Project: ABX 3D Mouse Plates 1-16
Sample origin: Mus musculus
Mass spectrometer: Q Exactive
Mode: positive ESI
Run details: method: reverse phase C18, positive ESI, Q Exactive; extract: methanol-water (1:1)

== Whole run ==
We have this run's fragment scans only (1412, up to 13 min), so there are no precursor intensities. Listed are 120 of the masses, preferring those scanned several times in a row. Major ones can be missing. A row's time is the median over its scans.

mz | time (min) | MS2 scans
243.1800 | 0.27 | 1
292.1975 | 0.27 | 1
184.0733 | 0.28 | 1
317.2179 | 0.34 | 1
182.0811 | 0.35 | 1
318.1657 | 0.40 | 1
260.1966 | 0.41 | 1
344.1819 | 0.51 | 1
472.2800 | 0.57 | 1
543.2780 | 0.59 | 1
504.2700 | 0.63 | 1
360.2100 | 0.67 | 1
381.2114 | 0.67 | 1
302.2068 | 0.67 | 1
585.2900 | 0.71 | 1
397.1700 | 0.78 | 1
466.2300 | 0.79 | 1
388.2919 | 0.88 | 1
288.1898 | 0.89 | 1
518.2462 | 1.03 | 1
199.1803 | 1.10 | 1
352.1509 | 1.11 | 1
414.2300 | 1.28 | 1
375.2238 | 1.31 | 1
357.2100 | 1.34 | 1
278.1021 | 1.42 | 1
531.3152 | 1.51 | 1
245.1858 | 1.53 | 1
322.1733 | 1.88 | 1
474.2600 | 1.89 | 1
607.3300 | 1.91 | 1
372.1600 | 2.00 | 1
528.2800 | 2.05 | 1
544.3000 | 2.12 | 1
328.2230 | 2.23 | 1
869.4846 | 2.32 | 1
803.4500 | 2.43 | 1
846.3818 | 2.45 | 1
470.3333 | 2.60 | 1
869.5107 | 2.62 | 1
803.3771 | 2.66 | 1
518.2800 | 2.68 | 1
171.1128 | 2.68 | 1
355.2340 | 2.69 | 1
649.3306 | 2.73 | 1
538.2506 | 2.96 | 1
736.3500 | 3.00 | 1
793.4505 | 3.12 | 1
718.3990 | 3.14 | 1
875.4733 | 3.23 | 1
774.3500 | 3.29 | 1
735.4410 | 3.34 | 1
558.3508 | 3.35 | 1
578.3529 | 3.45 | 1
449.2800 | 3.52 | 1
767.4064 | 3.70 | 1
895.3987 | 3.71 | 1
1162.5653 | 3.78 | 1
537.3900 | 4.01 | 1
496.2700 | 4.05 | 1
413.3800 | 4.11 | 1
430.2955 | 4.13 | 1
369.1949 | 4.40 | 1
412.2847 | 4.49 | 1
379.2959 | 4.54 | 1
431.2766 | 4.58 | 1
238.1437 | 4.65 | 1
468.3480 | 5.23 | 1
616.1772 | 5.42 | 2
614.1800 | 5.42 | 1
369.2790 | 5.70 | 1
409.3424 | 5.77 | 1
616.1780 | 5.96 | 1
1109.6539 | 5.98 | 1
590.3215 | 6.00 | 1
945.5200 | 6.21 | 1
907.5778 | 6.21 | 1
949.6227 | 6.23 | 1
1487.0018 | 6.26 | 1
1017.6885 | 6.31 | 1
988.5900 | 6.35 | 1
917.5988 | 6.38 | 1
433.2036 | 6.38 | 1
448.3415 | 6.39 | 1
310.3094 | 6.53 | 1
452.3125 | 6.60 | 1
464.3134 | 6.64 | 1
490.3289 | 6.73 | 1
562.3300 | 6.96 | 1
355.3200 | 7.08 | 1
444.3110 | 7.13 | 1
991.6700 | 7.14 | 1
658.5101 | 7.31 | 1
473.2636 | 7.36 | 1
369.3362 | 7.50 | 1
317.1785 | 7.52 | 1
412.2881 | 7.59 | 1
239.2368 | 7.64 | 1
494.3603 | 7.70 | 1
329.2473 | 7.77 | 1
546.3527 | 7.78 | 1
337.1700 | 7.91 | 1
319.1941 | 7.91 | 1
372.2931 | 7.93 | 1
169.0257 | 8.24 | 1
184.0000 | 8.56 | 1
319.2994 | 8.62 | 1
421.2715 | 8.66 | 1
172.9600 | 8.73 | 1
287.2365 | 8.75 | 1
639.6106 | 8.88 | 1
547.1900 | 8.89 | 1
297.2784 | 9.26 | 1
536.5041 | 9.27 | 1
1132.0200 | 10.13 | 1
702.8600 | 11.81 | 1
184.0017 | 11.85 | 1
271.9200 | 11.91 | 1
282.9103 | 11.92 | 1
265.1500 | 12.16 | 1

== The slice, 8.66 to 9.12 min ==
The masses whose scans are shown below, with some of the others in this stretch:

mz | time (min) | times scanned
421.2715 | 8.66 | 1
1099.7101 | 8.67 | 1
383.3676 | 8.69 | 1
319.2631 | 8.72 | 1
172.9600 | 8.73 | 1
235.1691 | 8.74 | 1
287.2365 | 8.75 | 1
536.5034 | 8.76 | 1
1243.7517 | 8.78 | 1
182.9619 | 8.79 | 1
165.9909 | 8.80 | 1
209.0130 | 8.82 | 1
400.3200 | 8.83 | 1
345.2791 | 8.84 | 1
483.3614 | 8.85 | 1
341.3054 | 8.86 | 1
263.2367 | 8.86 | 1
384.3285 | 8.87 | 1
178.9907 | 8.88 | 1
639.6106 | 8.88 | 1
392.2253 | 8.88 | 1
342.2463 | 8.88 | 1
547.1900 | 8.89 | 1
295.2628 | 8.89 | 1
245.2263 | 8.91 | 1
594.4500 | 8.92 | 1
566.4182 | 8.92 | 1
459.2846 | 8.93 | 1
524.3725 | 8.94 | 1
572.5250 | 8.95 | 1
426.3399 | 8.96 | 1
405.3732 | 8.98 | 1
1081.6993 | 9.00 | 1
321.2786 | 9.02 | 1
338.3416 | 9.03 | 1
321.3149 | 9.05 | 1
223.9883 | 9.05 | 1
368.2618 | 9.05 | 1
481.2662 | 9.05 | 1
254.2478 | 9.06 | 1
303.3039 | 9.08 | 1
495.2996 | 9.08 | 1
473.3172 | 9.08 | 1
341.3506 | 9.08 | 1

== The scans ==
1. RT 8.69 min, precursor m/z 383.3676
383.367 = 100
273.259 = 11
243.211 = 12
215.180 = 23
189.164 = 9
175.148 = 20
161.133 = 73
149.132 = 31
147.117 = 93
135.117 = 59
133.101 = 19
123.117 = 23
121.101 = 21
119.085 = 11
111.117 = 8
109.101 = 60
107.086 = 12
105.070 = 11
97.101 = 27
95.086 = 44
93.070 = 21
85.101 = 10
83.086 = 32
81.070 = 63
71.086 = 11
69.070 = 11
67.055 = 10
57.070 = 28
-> Composition C28H47+; not identified further. Confidence 1.00. Class: Steroids and steroid derivatives.
Candidates, with the chance of each: Campesterol, CC(C)C(C)CCC(C)C1CCC2C3CC=C4CC(O)CCC4(C)C3CCC12C as [M+H-H2O]+ (0.26); 6alpha-hydroxycampestanol, CC(C)C(C)CCC(C)C1CCC2C3CC(O)C4CC(O)CCC4(C)C3CCC12C as [M+H-2H2O]+ (0.04); other (0.70)
Assigned peaks: 383.367: precursor; 273.259: C20H33+; 243.211: C18H27+; 215.180: C16H23+; 189.164: C14H21+; 175.148: C13H19+; 161.133: C12H17+; 149.132: C11H17+; 147.117: C11H15+; 135.117: C10H15+; 133.101: C10H13+; 123.117: C9H15+; 121.101: C9H13+; 119.085: C9H11+; 111.117: C8H15+; 109.101: C8H13+; 107.086: C8H11+; 105.070: C8H9+; 97.101: C7H13+; 95.086: C7H11+; 93.070: C7H9+; 85.101: C6H13+; 83.086: C6H11+; 81.070: C6H9+; 71.086: C5H11+; 69.070: C5H9+; 67.055: C5H7+; 57.070: C4H9+

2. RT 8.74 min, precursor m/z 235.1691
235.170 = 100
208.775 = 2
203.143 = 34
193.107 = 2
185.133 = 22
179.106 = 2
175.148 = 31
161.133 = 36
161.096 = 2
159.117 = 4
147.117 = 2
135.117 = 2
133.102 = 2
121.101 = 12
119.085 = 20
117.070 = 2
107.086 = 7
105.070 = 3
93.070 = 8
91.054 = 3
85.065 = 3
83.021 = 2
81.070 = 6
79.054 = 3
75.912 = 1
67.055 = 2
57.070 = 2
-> Composition C15H23O2+; not identified further. Confidence 1.00.
Assigned peaks: 235.170: precursor; 203.143: C14H19O+ (loss of CH4O); 185.133: C14H17+; 179.106: C11H15O2+ (loss of C4H8); 175.148: C13H19+ (loss of C2H4O2); 161.133: C12H17+ (loss of C3H6O2); 161.096: C11H13O+ (loss of C4H10O); 159.117: C12H15+ (loss of C3H8O2); 147.117: C11H15+ (loss of C4H8O2); 135.117: C10H15+; 133.102: C10H13+; 121.101: C9H13+; 119.085: C9H11+; 117.070: C9H9+; 107.086: C8H11+; 105.070: C8H9+; 93.070: C7H9+; 91.054: C7H7+; 85.065: C5H9O+; 81.070: C6H9+; 79.054: C6H7+; 67.055: C5H7+; 57.070: C4H9+

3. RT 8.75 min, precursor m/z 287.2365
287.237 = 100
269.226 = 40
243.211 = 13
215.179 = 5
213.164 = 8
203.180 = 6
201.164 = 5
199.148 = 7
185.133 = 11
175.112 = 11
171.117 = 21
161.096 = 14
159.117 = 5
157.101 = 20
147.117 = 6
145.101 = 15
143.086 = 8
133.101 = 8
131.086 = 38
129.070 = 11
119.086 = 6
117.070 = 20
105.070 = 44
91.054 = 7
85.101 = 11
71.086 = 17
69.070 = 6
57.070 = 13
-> Composition C20H31O+; not identified further. Confidence 1.00.
Assigned peaks: 287.237: precursor; 269.226: C20H29+ (loss of H2O); 243.211: C18H27+ (loss of C2H4O); 215.179: C16H23+ (loss of C4H8O); 213.164: C16H21+ (loss of C4H10O); 203.180: C15H23+ (loss of C5H8O); 201.164: C15H21+ (loss of C5H10O); 199.148: C15H19+ (loss of C5H12O); 185.133: C14H17+; 175.112: C12H15O+; 171.117: C13H15+; 161.096: C11H13O+; 159.117: C12H15+; 157.101: C12H13+; 147.117: C11H15+; 145.101: C11H13+; 143.086: C11H11+; 133.101: C10H13+; 131.086: C10H11+; 129.070: C10H9+; 119.086: C9H11+; 117.070: C9H9+; 105.070: C8H9+; 91.054: C7H7+; 85.101: C6H13+; 71.086: C5H11+; 69.070: C5H9+; 57.070: C4H9+

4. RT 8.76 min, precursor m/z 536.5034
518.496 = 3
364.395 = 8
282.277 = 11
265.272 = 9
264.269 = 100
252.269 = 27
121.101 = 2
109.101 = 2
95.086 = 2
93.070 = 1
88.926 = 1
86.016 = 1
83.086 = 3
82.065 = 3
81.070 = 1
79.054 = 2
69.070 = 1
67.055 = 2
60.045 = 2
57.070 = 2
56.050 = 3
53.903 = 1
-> Tentatively the lipid Cer 34:2;O2 (C34H65NO3, [M+H]+). Confidence 0.63.
Assigned peaks: 364.395: C25H50N+; 264.269: C18H34N+; 252.269: C17H34N+

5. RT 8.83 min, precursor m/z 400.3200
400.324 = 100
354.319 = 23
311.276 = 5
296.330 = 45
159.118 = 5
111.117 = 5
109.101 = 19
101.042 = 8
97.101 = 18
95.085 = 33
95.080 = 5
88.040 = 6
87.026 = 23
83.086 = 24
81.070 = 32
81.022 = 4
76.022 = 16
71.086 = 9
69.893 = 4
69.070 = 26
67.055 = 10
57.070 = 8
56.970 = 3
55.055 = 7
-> Fragments with one fitting formula: 111.117 C8H15+, 109.101 C8H13+, 97.101 C7H13+, 95.085 C7H11+, 88.040 C3H6NO2+, 83.086 C6H11+, 81.070 C6H9+, 71.086 C5H11+, 69.070 C5H9+, 67.055 C5H7+, 57.070 C4H9+, 55.055 C4H7+.

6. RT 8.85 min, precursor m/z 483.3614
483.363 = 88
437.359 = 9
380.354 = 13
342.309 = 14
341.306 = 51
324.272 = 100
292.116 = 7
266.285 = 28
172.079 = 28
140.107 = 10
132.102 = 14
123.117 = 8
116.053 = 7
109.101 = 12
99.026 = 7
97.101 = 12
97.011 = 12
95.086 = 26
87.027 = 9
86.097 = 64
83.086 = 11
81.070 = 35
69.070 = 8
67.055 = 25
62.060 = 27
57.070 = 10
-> Ion C27H51N2O3S+, likely [M+H]+ of C27H50N2O3S; structure open. Confidence 0.82.
Assigned peaks: 483.363: precursor; 341.306: C21H41O3+; 324.272: C20H38NS+; 266.285: C18H36N+; 172.079: C8H14NOS+; 140.107: C8H14NO+; 132.102: C6H14NO2+; 123.117: C9H15+; 116.053: C5H10NS+; 109.101: C8H13+; 99.026: C5H7S+; 97.101: C7H13+; 97.011: C5H5S+; 95.086: C7H11+; 87.027: C4H7S+; 86.097: C5H12N+; 83.086: C6H11+; 81.070: C6H9+; 69.070: C5H9+; 67.055: C5H7+; 62.060: C2H8NO+; 57.070: C4H9+

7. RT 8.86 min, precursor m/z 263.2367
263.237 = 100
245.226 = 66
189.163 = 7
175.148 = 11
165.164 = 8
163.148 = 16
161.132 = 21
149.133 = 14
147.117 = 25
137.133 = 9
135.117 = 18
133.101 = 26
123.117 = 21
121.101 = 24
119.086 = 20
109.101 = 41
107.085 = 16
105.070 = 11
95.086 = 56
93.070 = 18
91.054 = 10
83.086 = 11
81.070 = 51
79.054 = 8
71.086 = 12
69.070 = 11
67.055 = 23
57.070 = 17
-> Composition C18H31O+; not identified further. Confidence 1.00. Class: Fatty Acyls.
Assigned peaks: 263.237: precursor; 245.226: C18H29+ (loss of H2O); 189.163: C14H21+ (loss of C4H10O); 175.148: C13H19+ (loss of C5H12O); 165.164: C12H21+ (loss of C6H10O); 163.148: C12H19+; 161.132: C12H17+; 149.133: C11H17+; 147.117: C11H15+; 137.133: C10H17+; 135.117: C10H15+; 133.101: C10H13+; 123.117: C9H15+; 121.101: C9H13+; 119.086: C9H11+; 109.101: C8H13+; 107.085: C8H11+; 105.070: C8H9+; 95.086: C7H11+; 93.070: C7H9+; 91.054: C7H7+; 83.086: C6H11+; 81.070: C6H9+; 79.054: C6H7+; 71.086: C5H11+; 69.070: C5H9+; 67.055: C5H7+; 57.070: C4H9+

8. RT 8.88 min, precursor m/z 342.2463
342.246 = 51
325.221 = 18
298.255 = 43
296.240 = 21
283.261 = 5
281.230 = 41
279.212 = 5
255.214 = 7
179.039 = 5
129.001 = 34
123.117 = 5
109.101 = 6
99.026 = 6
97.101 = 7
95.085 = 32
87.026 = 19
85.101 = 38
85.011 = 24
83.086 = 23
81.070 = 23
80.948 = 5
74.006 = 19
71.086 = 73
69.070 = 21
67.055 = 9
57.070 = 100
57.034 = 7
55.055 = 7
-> Tentative composition C19H36NO2S+. Confidence 0.82.
Assigned peaks: 342.246: precursor; 325.221: C19H33O2S+ (loss of NH3); 296.240: C18H34NS+ (loss of CH2O2); 281.230: C18H33S+ (loss of CH3NO2); 255.214: C16H31S+ (loss of C3H5NO2); 129.001: C5H5O2S+; 123.117: C9H15+; 109.101: C8H13+; 99.026: C5H7S+; 97.101: C7H13+; 95.085: C7H11+; 87.026: C4H7S+; 85.101: C6H13+; 85.011: C4H5S+; 83.086: C6H11+; 81.070: C6H9+; 74.006: C2H4NS+; 71.086: C5H11+; 69.070: C5H9+; 67.055: C5H7+; 57.070: C4H9+; 57.034: C3H5O+; 55.055: C4H7+

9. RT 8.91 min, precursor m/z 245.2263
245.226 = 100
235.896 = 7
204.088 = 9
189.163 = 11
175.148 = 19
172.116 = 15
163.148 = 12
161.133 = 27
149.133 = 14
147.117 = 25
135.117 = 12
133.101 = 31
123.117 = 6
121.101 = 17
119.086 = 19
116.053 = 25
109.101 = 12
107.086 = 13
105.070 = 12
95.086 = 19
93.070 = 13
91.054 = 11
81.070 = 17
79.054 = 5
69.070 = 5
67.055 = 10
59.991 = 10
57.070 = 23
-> Composition C18H29+; not identified further. Confidence 1.00.
Assigned peaks: 245.226: precursor; 189.163: C14H21+ (loss of C4H8); 175.148: C13H19+ (loss of C5H10); 163.148: C12H19+ (loss of C6H10); 161.133: C12H17+ (loss of C6H12); 149.133: C11H17+ (loss of C7H12); 147.117: C11H15+ (loss of C7H14); 135.117: C10H15+; 133.101: C10H13+; 123.117: C9H15+; 121.101: C9H13+; 119.086: C9H11+; 109.101: C8H13+; 107.086: C8H11+; 105.070: C8H9+; 95.086: C7H11+; 93.070: C7H9+; 91.054: C7H7+; 81.070: C6H9+; 79.054: C6H7+; 69.070: C5H9+; 67.055: C5H7+; 57.070: C4H9+

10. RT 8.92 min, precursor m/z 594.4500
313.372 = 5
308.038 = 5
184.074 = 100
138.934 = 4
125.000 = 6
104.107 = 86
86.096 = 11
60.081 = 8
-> LPC 23:0, C31H64NO7P, [M+H]+; lysophosphatidylcholine by its class-specific fragments.
Assigned peaks: 184.074: C5H15NO4P+; 125.000: C2H6O4P+; 104.107: C5H14NO+; 86.096: C5H12N+; 60.081: C3H10N+

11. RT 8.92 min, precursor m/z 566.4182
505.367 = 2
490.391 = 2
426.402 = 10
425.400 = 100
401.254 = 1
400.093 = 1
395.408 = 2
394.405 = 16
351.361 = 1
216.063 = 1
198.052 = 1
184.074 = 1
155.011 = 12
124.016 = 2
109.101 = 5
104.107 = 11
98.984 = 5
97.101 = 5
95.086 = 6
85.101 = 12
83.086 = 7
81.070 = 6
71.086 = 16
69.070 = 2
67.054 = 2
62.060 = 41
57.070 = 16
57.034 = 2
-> Level 3: LPE 24:0 | C29H60NO7P | [M+H]+.
Assigned peaks: 425.400: C27H53O3+; 394.405: C26H52NO+; 155.011: C3H8O5P+; 109.101: C8H13+; 98.984: H4O4P+; 97.101: C7H13+; 95.086: C7H11+; 85.101: C6H13+; 83.086: C6H11+; 81.070: C6H9+; 71.086: C5H11+; 62.060: C2H8NO+; 57.070: C4H9+

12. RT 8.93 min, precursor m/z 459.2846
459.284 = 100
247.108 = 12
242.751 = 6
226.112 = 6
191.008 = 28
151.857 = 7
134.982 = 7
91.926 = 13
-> Tentative composition C22H45NaO6P+. Another ion of the same compound would help confirm this. Confidence 0.73.
Assigned peaks: 459.284: precursor; 247.108: C9H21NaO4P+; 191.008: C4H9NaO5P+; 134.982: CH5NaO4P+

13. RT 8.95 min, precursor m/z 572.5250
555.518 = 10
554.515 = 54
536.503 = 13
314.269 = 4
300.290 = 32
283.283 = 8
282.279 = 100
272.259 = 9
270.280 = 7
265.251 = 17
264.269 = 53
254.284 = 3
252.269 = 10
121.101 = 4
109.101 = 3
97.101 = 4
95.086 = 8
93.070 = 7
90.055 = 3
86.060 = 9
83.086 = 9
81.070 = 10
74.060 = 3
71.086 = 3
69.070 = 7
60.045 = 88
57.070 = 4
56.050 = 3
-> Composition C34H70NO5+; not identified further. Confidence 1.00. Class: Sphingolipids.
Assigned peaks: 554.515: C34H68NO4+ (loss of H2O); 536.503: C34H66NO3+ (loss of 2 H2O); 300.290: C18H38NO2+; 282.279: C18H36NO+; 272.259: C16H34NO2+; 270.280: C17H36NO+; 264.269: C18H34N+; 252.269: C17H34N+; 95.086: C7H11+; 93.070: C7H9+; 86.060: C4H8NO+; 83.086: C6H11+; 81.070: C6H9+; 69.070: C5H9+; 60.045: C2H6NO+

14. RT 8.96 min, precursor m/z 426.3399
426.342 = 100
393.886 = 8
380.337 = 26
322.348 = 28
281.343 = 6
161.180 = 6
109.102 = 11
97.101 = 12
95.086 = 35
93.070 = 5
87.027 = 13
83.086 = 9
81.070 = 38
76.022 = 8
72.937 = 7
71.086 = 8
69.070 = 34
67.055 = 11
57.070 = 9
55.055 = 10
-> Ranked ion formulas (unconfirmed): C25H48NO2S+, score 0.51. The first would be C25H47NO2S as [M+H]+. Assuming C25H48NO2S+: assigned product ions: 322.348 C22H44N+, 109.102 C8H13+, 97.101 C7H13+, 95.086 C7H11+, 93.070 C7H9+, 87.027 C4H7S+, 83.086 C6H11+, 81.070 C6H9+, 76.022 C2H6NS+, 71.086 C5H11+, 69.070 C5H9+, 67.055 C5H7+, 57.070 C4H9+, 55.055 C4H7+.

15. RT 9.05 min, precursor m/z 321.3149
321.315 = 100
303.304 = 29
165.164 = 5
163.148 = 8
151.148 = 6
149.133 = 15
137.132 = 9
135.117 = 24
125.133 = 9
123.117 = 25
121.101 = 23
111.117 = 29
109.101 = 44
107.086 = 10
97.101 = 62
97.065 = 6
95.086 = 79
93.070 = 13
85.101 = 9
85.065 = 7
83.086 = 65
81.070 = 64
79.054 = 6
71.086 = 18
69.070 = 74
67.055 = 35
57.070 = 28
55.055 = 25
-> Composition C22H41O+; not identified further. Confidence 1.00. Class: Fatty Acyls.
Assigned peaks: 321.315: precursor; 303.304: C22H39+ (loss of H2O); 165.164: C12H21+; 163.148: C12H19+; 151.148: C11H19+; 149.133: C11H17+; 137.132: C10H17+; 135.117: C10H15+; 125.133: C9H17+; 123.117: C9H15+; 121.101: C9H13+; 111.117: C8H15+; 109.101: C8H13+; 107.086: C8H11+; 97.101: C7H13+; 97.065: C6H9O+; 95.086: C7H11+; 93.070: C7H9+; 85.101: C6H13+; 85.065: C5H9O+; 83.086: C6H11+; 81.070: C6H9+; 79.054: C6H7+; 71.086: C5H11+; 69.070: C5H9+; 67.055: C5H7+; 57.070: C4H9+; 55.055: C4H7+

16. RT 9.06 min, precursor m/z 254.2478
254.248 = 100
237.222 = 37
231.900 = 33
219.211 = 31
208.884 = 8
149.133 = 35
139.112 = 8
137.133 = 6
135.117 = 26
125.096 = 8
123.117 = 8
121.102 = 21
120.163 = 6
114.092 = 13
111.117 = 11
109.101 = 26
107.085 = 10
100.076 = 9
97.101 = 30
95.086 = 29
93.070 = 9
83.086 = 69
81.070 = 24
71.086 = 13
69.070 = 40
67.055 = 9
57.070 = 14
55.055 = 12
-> Ion C16H32NO+, likely [M+H]+ of C16H31NO; structure open. Confidence 0.73. Class: Fatty Acyls.
Assigned peaks: 254.248: precursor; 237.222: C16H29O+ (loss of NH3); 219.211: C16H27+ (loss of H2O + NH3); 139.112: C9H15O+; 137.133: C10H17+; 135.117: C10H15+; 125.096: C8H13O+; 123.117: C9H15+; 121.102: C9H13+; 114.092: C6H12NO+; 111.117: C8H15+; 109.101: C8H13+; 107.085: C8H11+; 100.076: C5H10NO+; 97.101: C7H13+; 95.086: C7H11+; 93.070: C7H9+; 83.086: C6H11+; 81.070: C6H9+; 71.086: C5H11+; 69.070: C5H9+; 67.055: C5H7+; 57.070: C4H9+; 55.055: C4H7+

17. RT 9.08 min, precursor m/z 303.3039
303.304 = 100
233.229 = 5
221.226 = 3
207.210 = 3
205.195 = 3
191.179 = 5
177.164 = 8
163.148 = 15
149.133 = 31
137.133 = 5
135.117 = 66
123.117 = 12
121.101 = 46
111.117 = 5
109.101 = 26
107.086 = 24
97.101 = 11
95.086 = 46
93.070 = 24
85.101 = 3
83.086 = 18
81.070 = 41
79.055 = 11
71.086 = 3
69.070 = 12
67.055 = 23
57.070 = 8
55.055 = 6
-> Composition C22H39+; not identified further. Possibly formed in the source. Confidence 0.98.
Assigned peaks: 303.304: precursor; 207.210: C15H27+ (loss of C7H12); 191.179: C14H23+; 177.164: C13H21+; 163.148: C12H19+; 149.133: C11H17+; 137.133: C10H17+; 135.117: C10H15+; 123.117: C9H15+; 121.101: C9H13+; 111.117: C8H15+; 109.101: C8H13+; 107.086: C8H11+; 97.101: C7H13+; 95.086: C7H11+; 93.070: C7H9+; 85.101: C6H13+; 83.086: C6H11+; 81.070: C6H9+; 79.055: C6H7+; 71.086: C5H11+; 69.070: C5H9+; 67.055: C5H7+; 57.070: C4H9+; 55.055: C4H7+

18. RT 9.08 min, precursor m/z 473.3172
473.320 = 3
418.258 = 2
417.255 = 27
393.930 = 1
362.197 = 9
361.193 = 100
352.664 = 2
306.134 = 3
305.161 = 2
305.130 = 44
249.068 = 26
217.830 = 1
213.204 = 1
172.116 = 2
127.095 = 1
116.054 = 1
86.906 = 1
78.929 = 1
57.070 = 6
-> Ion C29H46O3P+, likely [M+H]+ of C29H45O3P; structure open. Confidence 0.93. Class: Benzene and substituted derivatives.
Candidates for C29H45O3P [M+H]+, with the chance of each: CC(C)(C)c1ccc(OP(C)(=O)Oc2ccc(C(C)(C)C)cc2C(C)(C)C)c(C(C)(C)C)c1 (0.25); bis(2,4-ditert-butylphenyl) methyl phosphite, COP(Oc1ccc(C(C)(C)C)cc1C(C)(C)C)Oc1ccc(C(C)(C)C)cc1C(C)(C)C (0.14); Cc1cc(C(C)(C)C)c(OP(O)Oc2ccc(C(C)(C)C)cc2C(C)(C)C)c(C(C)(C)C)c1 (0.11); other (0.50)
Assigned peaks: 473.320: precursor; 417.255: C25H38O3P+ (loss of C4H8); 361.193: C21H30O3P+; 305.130: C17H22O3P+; 249.068: C13H14O3P+; 57.070: C4H9+

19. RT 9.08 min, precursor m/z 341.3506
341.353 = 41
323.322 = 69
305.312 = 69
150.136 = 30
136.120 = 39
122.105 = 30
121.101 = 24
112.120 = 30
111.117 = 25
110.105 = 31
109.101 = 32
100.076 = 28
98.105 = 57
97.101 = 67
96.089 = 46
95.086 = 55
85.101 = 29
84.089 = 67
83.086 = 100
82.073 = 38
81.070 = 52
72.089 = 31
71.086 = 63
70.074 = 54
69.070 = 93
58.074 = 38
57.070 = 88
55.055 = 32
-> Fragments with one fitting formula: 121.101 C9H13+, 111.117 C8H15+, 109.101 C8H13+, 100.076 C5H10NO+, 97.101 C7H13+, 95.086 C7H11+, 85.101 C6H13+, 83.086 C6H11+, 81.070 C6H9+, 71.086 C5H11+, 69.070 C5H9+, 57.070 C4H9+, 55.055 C4H7+.

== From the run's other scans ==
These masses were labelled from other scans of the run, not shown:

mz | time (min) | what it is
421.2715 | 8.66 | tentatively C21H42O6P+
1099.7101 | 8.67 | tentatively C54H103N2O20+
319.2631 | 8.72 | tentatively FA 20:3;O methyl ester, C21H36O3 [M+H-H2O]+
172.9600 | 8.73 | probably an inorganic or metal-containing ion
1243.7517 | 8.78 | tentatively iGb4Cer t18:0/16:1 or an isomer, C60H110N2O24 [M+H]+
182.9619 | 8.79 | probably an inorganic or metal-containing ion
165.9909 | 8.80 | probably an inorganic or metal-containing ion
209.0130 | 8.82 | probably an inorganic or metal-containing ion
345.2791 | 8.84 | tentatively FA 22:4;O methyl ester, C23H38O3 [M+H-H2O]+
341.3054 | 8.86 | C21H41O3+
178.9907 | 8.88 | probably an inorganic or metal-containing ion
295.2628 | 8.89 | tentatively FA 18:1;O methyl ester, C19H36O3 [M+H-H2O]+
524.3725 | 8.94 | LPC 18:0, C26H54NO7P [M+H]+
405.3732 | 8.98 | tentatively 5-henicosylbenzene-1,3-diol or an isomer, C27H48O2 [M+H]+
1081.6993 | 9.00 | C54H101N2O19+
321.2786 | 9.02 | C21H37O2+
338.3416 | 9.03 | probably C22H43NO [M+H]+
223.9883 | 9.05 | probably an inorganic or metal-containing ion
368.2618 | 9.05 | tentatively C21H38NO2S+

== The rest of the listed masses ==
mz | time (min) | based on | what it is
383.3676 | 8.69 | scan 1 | C28H47+
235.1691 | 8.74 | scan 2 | C15H23O2+
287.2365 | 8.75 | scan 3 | C20H31O+
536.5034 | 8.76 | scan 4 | tentatively Cer 34:2;O2, C34H65NO3 [M+H]+
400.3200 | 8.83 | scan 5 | no label
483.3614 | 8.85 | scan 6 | probably C27H50N2O3S [M+H]+
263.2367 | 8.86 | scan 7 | C18H31O+
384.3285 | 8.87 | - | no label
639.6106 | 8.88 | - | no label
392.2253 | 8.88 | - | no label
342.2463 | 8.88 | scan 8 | tentatively C19H36NO2S+
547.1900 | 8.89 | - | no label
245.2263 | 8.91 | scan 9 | C18H29+
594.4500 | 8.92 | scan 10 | LPC 23:0, C31H64NO7P [M+H]+
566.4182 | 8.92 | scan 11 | LPE 24:0, C29H60NO7P [M+H]+
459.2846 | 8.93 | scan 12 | tentatively C22H45NaO6P+
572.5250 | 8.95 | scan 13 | C34H70NO5+
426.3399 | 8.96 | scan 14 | no label
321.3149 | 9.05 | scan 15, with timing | probably [M+H-NH3]+ of the molecule that gives 338.3416 (C22H43NO)
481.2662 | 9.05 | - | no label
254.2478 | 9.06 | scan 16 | probably C16H31NO [M+H]+
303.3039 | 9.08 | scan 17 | C22H39+
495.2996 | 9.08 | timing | probably [M+Na]+ of the molecule that gives 473.3172 (C29H45O3P)
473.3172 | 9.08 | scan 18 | probably C29H45O3P [M+H]+
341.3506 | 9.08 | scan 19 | no label

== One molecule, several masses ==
- At 9.03 min, 2 masses probably come from one molecule, C22H43NO: 338.3416 [M+H]+ and 321.3149 [M+H-NH3]+.
- At 9.08 min, 2 masses probably come from one molecule, C29H45O3P: 473.3172 [M+H]+ and 495.2996 [M+Na]+.